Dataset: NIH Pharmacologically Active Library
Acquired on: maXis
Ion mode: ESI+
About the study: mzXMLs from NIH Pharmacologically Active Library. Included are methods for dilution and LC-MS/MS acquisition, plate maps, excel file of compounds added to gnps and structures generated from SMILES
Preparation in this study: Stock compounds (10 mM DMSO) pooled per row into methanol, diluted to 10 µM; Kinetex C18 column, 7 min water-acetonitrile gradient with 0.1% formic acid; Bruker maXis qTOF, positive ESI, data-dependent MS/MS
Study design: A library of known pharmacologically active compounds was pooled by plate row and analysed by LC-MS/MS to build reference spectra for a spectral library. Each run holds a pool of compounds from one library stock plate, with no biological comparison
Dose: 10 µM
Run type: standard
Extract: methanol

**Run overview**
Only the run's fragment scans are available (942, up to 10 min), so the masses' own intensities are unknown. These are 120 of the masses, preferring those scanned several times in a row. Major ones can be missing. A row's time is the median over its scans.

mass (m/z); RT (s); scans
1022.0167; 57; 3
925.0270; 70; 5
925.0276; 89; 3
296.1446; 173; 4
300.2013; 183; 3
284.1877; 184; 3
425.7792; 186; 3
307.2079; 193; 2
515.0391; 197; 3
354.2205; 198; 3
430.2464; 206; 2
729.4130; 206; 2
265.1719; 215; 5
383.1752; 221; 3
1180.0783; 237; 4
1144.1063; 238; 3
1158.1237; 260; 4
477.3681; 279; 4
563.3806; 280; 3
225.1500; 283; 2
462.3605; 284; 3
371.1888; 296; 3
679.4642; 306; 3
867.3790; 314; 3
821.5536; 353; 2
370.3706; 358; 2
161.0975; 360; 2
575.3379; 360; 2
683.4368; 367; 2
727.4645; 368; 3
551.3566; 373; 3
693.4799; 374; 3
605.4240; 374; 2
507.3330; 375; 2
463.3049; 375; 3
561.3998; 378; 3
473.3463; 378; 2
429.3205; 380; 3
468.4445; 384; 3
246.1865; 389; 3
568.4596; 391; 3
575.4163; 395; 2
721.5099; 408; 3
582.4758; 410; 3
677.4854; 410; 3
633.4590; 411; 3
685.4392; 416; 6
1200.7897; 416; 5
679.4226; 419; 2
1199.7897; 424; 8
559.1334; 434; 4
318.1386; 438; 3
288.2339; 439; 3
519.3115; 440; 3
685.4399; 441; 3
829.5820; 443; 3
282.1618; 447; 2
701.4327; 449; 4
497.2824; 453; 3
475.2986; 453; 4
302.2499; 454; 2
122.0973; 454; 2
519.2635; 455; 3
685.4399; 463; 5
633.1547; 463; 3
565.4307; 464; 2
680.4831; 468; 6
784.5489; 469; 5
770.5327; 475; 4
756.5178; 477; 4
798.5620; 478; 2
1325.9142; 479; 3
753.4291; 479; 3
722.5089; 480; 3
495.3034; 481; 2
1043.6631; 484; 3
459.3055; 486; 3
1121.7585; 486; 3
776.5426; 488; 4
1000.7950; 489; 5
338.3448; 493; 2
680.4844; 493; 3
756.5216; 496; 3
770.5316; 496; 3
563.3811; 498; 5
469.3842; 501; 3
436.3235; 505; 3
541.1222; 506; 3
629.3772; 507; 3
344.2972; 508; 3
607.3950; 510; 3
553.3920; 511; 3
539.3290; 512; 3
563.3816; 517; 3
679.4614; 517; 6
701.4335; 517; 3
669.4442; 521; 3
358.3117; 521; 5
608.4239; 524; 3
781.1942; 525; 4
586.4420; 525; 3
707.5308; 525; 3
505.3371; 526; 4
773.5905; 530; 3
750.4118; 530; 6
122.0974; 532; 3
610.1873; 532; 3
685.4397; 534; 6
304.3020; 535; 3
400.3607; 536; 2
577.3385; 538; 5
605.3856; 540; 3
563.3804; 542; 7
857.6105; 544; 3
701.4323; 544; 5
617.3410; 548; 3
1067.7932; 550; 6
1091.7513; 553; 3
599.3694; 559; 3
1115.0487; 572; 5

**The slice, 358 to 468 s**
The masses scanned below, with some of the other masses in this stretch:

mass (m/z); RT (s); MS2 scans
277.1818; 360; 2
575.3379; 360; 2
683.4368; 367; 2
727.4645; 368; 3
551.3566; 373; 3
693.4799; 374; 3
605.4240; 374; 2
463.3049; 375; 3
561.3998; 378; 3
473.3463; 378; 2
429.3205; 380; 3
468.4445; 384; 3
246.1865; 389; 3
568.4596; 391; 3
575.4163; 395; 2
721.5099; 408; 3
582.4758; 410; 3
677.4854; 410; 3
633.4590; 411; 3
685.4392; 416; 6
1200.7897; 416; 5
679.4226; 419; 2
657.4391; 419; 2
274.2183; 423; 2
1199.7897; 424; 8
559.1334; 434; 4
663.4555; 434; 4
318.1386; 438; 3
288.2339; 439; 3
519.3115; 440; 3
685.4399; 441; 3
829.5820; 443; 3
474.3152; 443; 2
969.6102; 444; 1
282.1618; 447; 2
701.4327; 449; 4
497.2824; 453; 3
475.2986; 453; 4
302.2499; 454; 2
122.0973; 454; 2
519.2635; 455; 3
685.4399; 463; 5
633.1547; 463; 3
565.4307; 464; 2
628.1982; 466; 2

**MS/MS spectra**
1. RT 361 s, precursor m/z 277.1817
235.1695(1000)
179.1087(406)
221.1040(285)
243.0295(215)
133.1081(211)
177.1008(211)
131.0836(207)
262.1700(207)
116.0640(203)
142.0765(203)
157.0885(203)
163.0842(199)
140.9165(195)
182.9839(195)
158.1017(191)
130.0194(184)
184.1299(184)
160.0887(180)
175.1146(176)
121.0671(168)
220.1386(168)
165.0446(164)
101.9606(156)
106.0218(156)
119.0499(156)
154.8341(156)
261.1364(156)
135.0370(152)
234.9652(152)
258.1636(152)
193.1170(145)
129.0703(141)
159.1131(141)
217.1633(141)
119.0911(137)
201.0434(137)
Tentative composition C17H25O3+. A better scan would help confirm this. Much of the strong signal is not assigned to this ion.

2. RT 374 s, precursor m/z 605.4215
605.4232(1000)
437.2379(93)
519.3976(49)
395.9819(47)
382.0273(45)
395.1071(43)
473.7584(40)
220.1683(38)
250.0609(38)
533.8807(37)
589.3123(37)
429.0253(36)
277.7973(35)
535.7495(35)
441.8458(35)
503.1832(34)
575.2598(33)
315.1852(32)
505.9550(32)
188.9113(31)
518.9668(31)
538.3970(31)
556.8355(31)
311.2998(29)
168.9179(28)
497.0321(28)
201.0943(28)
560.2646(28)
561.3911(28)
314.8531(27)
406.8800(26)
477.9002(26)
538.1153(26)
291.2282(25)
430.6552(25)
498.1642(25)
[M+Na]+ of C30H62O10; a weak lead is Polidocanol, CCCCCCCCCCCCOCCOCCOCCOCCOCCOCCOCCOCCOCCO or something close to it.

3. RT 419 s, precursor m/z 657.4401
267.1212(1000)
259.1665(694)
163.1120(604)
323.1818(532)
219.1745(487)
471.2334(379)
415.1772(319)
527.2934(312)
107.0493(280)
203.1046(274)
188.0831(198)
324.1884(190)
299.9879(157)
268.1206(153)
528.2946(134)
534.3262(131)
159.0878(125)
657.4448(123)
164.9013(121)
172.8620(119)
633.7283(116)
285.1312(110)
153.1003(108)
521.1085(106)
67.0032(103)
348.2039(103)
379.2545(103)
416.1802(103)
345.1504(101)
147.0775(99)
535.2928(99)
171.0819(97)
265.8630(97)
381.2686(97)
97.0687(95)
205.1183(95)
Tentative composition C39H61O8+.
Chance of each structure for C39H60O8 [M+H]+:
  CC(C)(C)c1cc(CCC(=O)OCC(CO)(CO)COC(=O)CCc2cc(C(C)(C)C)c(O)c(C(C)(C)C)c2)cc(C(C)(C)C)c1O 48%
  other 52%
Peak assignments:
  m/z 107.0493 C7H7O+
  m/z 163.1120 C11H15O+
  m/z 171.0819 C12H11O+
  m/z 203.1046 C13H15O2+
  m/z 219.1745 C15H23O+
  m/z 259.1665 C17H23O2+
  m/z 267.1212 C14H19O5+
  m/z 285.1312 C14H21O6+
  m/z 415.1772 C23H27O7+
  m/z 471.2334 C27H35O7+
  m/z 527.2934 C31H43O7+

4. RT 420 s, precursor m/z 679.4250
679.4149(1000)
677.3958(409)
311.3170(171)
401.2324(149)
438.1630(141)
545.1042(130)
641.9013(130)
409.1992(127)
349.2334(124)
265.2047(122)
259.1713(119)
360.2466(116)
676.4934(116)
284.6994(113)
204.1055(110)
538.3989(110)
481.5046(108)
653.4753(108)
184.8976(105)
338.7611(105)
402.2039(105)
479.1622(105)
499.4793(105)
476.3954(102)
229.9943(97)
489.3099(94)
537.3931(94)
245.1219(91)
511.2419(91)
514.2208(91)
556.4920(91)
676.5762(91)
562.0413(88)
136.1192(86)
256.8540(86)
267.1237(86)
Tentative composition C39H60NaO8+. Another ion of the same compound would help confirm this.

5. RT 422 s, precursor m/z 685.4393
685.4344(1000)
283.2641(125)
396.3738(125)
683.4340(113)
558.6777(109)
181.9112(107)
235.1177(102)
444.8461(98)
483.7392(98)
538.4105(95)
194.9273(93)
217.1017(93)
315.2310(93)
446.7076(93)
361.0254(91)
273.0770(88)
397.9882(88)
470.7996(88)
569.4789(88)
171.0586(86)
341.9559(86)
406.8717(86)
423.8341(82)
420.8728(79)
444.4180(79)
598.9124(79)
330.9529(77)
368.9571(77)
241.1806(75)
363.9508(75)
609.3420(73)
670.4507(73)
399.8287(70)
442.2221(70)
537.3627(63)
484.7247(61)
Ion formula C42H63NaO4P+; adduct and structure open. Another ion of the same compound would help confirm this.

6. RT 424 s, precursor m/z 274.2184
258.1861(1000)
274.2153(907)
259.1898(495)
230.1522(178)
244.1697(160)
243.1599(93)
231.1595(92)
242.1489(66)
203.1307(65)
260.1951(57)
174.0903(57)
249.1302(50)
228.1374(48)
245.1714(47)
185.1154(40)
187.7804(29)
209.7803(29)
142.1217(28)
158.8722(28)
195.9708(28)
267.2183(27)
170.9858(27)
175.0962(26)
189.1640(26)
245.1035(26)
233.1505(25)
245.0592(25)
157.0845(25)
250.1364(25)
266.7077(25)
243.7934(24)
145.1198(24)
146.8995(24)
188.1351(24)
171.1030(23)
Ion C18H28NO+, likely [M+H]+ of C18H27NO; structure open. A better scan would help confirm this.
Chance of each structure for C18H27NO [M+H]+:
  5,7-ditert-butyl-2-propan-2-yl-1,3-benzoxazole, CC(C)c1nc2cc(C(C)(C)C)cc(C(C)(C)C)c2o1 22%
  CC(C)(C)c1cc(C2=NCCC2)cc(C(C)(C)C)c1O (in silico) 10%
  4,7-ditert-butyl-5-propan-2-ylfuro[2,3-c]pyridine, CC(C)c1nc(C(C)(C)C)c2occc2c1C(C)(C)C 3%
  other 65%
Peak assignments:
  m/z 174.0903 C11H12NO+
  m/z 230.1522 C15H20NO+
  m/z 244.1697 C16H22NO+
  m/z 258.1861 C17H24NO+
  m/z 274.2153 C18H28NO+ precursor

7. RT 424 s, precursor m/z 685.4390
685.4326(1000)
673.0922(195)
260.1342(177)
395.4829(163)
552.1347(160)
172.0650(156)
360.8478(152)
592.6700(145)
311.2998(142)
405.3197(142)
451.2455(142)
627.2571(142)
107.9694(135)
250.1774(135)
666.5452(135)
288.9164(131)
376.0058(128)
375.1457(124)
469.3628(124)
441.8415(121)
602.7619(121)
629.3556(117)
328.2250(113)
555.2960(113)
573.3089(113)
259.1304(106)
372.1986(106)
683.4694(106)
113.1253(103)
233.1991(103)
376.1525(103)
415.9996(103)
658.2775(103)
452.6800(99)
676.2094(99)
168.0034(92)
Tentative composition C42H63NaO4P+. Another ion of the same compound would help confirm this.

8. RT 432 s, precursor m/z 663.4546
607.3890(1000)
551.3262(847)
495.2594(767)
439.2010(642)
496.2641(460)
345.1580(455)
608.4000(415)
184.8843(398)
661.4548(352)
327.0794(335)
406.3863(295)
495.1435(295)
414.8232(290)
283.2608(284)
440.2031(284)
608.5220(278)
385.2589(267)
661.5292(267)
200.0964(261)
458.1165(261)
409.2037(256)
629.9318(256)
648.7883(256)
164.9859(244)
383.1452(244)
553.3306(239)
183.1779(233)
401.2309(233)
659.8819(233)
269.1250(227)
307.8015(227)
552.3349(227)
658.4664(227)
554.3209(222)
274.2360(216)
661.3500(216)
Ion formula C42H64O4P+; adduct and structure open. Much of the strong signal is not assigned to this ion.

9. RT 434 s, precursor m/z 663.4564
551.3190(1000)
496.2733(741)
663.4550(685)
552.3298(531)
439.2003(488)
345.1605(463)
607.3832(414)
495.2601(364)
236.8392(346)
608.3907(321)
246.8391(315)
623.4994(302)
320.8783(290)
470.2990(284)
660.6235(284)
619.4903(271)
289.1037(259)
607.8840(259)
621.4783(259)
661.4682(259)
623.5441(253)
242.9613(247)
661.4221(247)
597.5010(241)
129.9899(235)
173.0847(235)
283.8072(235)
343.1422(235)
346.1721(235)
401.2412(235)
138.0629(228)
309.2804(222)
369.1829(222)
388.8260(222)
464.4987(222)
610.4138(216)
Ion formula C42H64O4P+; adduct and structure open. A better scan would help confirm this. Much of the strong signal is not assigned to this ion.

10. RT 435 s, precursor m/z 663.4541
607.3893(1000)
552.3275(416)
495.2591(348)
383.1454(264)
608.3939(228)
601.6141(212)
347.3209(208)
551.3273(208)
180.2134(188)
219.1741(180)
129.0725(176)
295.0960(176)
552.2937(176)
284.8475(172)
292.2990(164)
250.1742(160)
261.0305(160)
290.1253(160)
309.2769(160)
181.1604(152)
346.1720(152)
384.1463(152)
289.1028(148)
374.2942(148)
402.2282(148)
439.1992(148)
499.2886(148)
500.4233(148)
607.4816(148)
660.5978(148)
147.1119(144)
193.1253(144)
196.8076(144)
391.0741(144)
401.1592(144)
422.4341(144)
Tentative composition C42H64O4P+. A better scan would help confirm this.

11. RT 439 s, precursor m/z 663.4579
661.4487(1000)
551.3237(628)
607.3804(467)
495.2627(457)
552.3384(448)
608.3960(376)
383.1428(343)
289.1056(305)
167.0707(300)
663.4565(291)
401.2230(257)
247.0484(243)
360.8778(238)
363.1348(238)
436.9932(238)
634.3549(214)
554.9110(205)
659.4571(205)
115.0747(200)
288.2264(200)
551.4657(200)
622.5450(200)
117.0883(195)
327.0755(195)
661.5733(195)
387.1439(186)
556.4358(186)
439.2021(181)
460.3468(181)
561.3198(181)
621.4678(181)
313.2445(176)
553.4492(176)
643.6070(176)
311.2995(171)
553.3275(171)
Ion formula C42H64O4P+; adduct and structure open. A better scan would help confirm this.

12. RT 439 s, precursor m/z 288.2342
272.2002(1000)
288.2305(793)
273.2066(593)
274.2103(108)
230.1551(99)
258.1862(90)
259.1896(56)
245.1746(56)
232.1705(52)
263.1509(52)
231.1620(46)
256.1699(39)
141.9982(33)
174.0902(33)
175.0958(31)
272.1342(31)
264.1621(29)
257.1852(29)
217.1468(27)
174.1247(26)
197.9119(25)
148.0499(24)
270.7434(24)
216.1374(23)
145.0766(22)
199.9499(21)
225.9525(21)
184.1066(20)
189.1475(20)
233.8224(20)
Ion C19H30NO+, likely [M+H]+ of C19H29NO; structure open.
Chance of each structure for C19H29NO [M+H]+:
  CC(C)(C)c1cc(C(C)(C)C)c2oc(C(C)(C)C)nc2c1 (in silico) 9%
  CC(C)(C)c1cc2c(c(C(C)(C)C)n1)OCC21CCCC1 4%
  other 87%
Peak assignments:
  m/z 230.1551 C15H20NO+
  m/z 232.1705 C15H22NO+
  m/z 258.1862 C17H24NO+
  m/z 272.2002 C18H26NO+
  m/z 288.2305 C19H30NO+ precursor

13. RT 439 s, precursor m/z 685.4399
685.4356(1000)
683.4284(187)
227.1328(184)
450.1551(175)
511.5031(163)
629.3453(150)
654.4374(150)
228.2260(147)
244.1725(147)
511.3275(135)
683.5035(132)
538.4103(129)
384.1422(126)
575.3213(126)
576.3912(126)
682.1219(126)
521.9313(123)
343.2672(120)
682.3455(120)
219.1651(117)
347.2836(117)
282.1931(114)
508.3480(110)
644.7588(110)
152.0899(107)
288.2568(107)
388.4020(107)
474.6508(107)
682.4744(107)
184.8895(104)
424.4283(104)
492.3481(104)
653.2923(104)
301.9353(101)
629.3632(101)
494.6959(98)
Ion formula C42H63NaO4P+; adduct and structure open. Another ion of the same compound would help confirm this.

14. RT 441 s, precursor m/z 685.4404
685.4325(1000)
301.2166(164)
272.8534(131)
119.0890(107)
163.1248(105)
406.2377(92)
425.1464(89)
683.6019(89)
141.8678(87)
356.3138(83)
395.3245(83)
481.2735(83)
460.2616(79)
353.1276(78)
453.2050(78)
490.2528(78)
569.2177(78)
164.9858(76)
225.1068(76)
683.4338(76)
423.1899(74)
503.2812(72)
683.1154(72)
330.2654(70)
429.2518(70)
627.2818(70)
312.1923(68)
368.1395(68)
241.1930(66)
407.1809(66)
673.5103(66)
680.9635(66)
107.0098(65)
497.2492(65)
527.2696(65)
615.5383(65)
Tentative composition C42H63NaO4P+. Another ion of the same compound would help confirm this.

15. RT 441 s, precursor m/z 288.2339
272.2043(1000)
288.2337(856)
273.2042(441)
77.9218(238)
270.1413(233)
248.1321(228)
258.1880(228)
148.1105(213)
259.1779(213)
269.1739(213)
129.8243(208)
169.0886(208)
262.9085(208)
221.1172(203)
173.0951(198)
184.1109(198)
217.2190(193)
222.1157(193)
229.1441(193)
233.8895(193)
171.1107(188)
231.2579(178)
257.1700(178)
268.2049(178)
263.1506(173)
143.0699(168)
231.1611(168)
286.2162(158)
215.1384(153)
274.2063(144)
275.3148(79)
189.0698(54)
Tentative composition C19H30NO+. A better scan would help confirm this. Much of the strong signal is not assigned to this ion.

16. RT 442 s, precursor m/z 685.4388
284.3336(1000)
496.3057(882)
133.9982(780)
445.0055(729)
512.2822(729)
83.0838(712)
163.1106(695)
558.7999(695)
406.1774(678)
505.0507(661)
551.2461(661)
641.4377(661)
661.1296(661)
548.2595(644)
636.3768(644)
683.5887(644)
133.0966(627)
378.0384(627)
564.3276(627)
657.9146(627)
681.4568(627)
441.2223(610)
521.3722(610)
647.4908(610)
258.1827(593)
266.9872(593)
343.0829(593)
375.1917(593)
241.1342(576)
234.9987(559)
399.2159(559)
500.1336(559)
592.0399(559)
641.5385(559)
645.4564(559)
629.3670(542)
Ion formula C42H63NaO4P+; adduct and structure open. Another ion of the same compound would help confirm this.

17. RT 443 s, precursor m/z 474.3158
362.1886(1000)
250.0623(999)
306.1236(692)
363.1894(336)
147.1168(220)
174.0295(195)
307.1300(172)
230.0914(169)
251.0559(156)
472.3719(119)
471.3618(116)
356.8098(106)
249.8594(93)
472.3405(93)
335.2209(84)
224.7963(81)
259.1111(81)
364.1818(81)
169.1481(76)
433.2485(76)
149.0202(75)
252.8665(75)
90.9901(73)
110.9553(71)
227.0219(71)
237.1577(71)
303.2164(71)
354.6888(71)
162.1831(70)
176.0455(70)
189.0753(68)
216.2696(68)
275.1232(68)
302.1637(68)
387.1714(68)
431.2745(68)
Tentative composition C28H45NO3P+. A better scan would help confirm this.
Chance of each structure for C28H44NO3P [M+H]+:
  CC(C)(C)c1ccc(OP(N)(=O)Oc2ccc(C(C)(C)C)cc2C(C)(C)C)c(C(C)(C)C)c1 (in silico) 11%
  other 89%
Peak assignments:
  m/z 147.1168 C11H15+
  m/z 174.0295 C6H9NO3P+
  m/z 176.0455 C6H11NO3P+
  m/z 230.0914 C10H17NO3P+
  m/z 306.1236 C16H21NO3P+
  m/z 362.1886 C20H29NO3P+
  m/z 431.2745 C26H40O3P+

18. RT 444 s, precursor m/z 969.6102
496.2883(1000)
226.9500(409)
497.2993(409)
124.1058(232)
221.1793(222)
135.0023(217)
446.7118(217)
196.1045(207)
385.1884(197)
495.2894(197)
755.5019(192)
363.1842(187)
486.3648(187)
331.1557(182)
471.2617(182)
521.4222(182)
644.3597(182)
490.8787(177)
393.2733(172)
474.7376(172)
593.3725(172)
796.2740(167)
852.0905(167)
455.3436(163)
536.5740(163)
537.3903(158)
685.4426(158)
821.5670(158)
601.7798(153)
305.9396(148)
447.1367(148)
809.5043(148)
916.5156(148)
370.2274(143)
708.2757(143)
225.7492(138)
Tentative composition C56H88N2NaO6P2+. Another ion of the same compound would help confirm this.

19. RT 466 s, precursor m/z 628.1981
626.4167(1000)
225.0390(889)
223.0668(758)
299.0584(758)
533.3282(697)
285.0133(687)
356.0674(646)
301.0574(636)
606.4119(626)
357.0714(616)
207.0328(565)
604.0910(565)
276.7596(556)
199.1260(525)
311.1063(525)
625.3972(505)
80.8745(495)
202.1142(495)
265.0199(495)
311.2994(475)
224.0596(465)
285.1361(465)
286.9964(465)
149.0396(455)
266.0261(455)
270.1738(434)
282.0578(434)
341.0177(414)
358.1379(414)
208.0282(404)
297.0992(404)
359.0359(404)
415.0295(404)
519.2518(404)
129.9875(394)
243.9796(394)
Reads as siloxane background ion. A better scan would help confirm this.

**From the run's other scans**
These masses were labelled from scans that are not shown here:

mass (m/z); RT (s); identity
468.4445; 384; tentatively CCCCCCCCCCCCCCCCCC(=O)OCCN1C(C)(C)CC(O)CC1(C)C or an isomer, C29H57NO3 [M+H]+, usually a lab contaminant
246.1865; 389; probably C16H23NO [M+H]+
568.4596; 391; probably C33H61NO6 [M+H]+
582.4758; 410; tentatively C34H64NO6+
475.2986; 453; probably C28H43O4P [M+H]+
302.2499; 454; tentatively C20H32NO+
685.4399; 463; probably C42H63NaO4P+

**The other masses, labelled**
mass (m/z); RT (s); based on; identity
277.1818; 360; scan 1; tentatively C17H25O3+ (the spectrum may be mixed)
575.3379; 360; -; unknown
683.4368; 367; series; likely a PEG-type polymer or detergent, in a series 44.026 Da apart in neutral mass
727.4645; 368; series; likely a PEG-type polymer or detergent, in a series 44.026 Da apart in neutral mass
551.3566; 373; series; likely a PEG-type polymer or detergent, in a series 44.026 Da apart in neutral mass
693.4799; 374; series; likely a PEG-type polymer or detergent, in a series 44.026 Da apart in neutral mass
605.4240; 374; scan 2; tentatively Polidocanol or an isomer, C30H62O10 [M+Na]+, usually a lab contaminant
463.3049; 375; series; likely a PEG-type polymer or detergent, in a series 44.026 Da apart in neutral mass
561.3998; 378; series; likely a PEG-type polymer or detergent, in a series 44.026 Da apart in neutral mass
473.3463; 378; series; likely a PEG-type polymer or detergent, in a series 44.026 Da apart in neutral mass
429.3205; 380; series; likely a PEG-type polymer or detergent, in a series 44.026 Da apart in neutral mass
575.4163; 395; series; likely a PEG-type polymer or detergent, in a series 44.026 Da apart in neutral mass
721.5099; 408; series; likely a PEG-type polymer or detergent, in a series 44.026 Da apart in neutral mass
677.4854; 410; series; likely a PEG-type polymer or detergent, in a series 44.026 Da apart in neutral mass
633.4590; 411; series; likely a PEG-type polymer or detergent, in a series 44.026 Da apart in neutral mass
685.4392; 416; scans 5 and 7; probably C42H63NaO4P+
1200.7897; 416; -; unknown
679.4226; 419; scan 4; tentatively C39H60NaO8+
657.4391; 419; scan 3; tentatively C39H61O8+
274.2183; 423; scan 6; probably C18H27NO [M+H]+
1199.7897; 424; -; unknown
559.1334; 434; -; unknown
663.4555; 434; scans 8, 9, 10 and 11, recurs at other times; probably C42H64O4P+ (the spectrum may be mixed) (perhaps background, or a peak's tail)
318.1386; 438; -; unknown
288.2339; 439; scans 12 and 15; probably C19H29NO [M+H]+
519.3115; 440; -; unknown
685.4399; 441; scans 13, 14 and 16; probably C42H63NaO4P+
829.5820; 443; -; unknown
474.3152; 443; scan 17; tentatively C28H45NO3P+
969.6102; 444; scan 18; tentatively C56H88N2NaO6P2+
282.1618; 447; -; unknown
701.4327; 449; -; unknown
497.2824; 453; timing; probably [M+Na]+ of the molecule that gives 475.2986 (C28H43O4P)
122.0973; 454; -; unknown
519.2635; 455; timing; probably [M+2Na-H]+ of the molecule that gives 475.2986 (C28H43O4P)
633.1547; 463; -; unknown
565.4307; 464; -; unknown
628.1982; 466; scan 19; probably a siloxane background ion

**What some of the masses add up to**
- At 453 s, 3 masses probably come from one molecule, C28H43O4P: 475.2986 [M+H]+, 497.2824 [M+Na]+ and 519.2635 [M+2Na-H]+.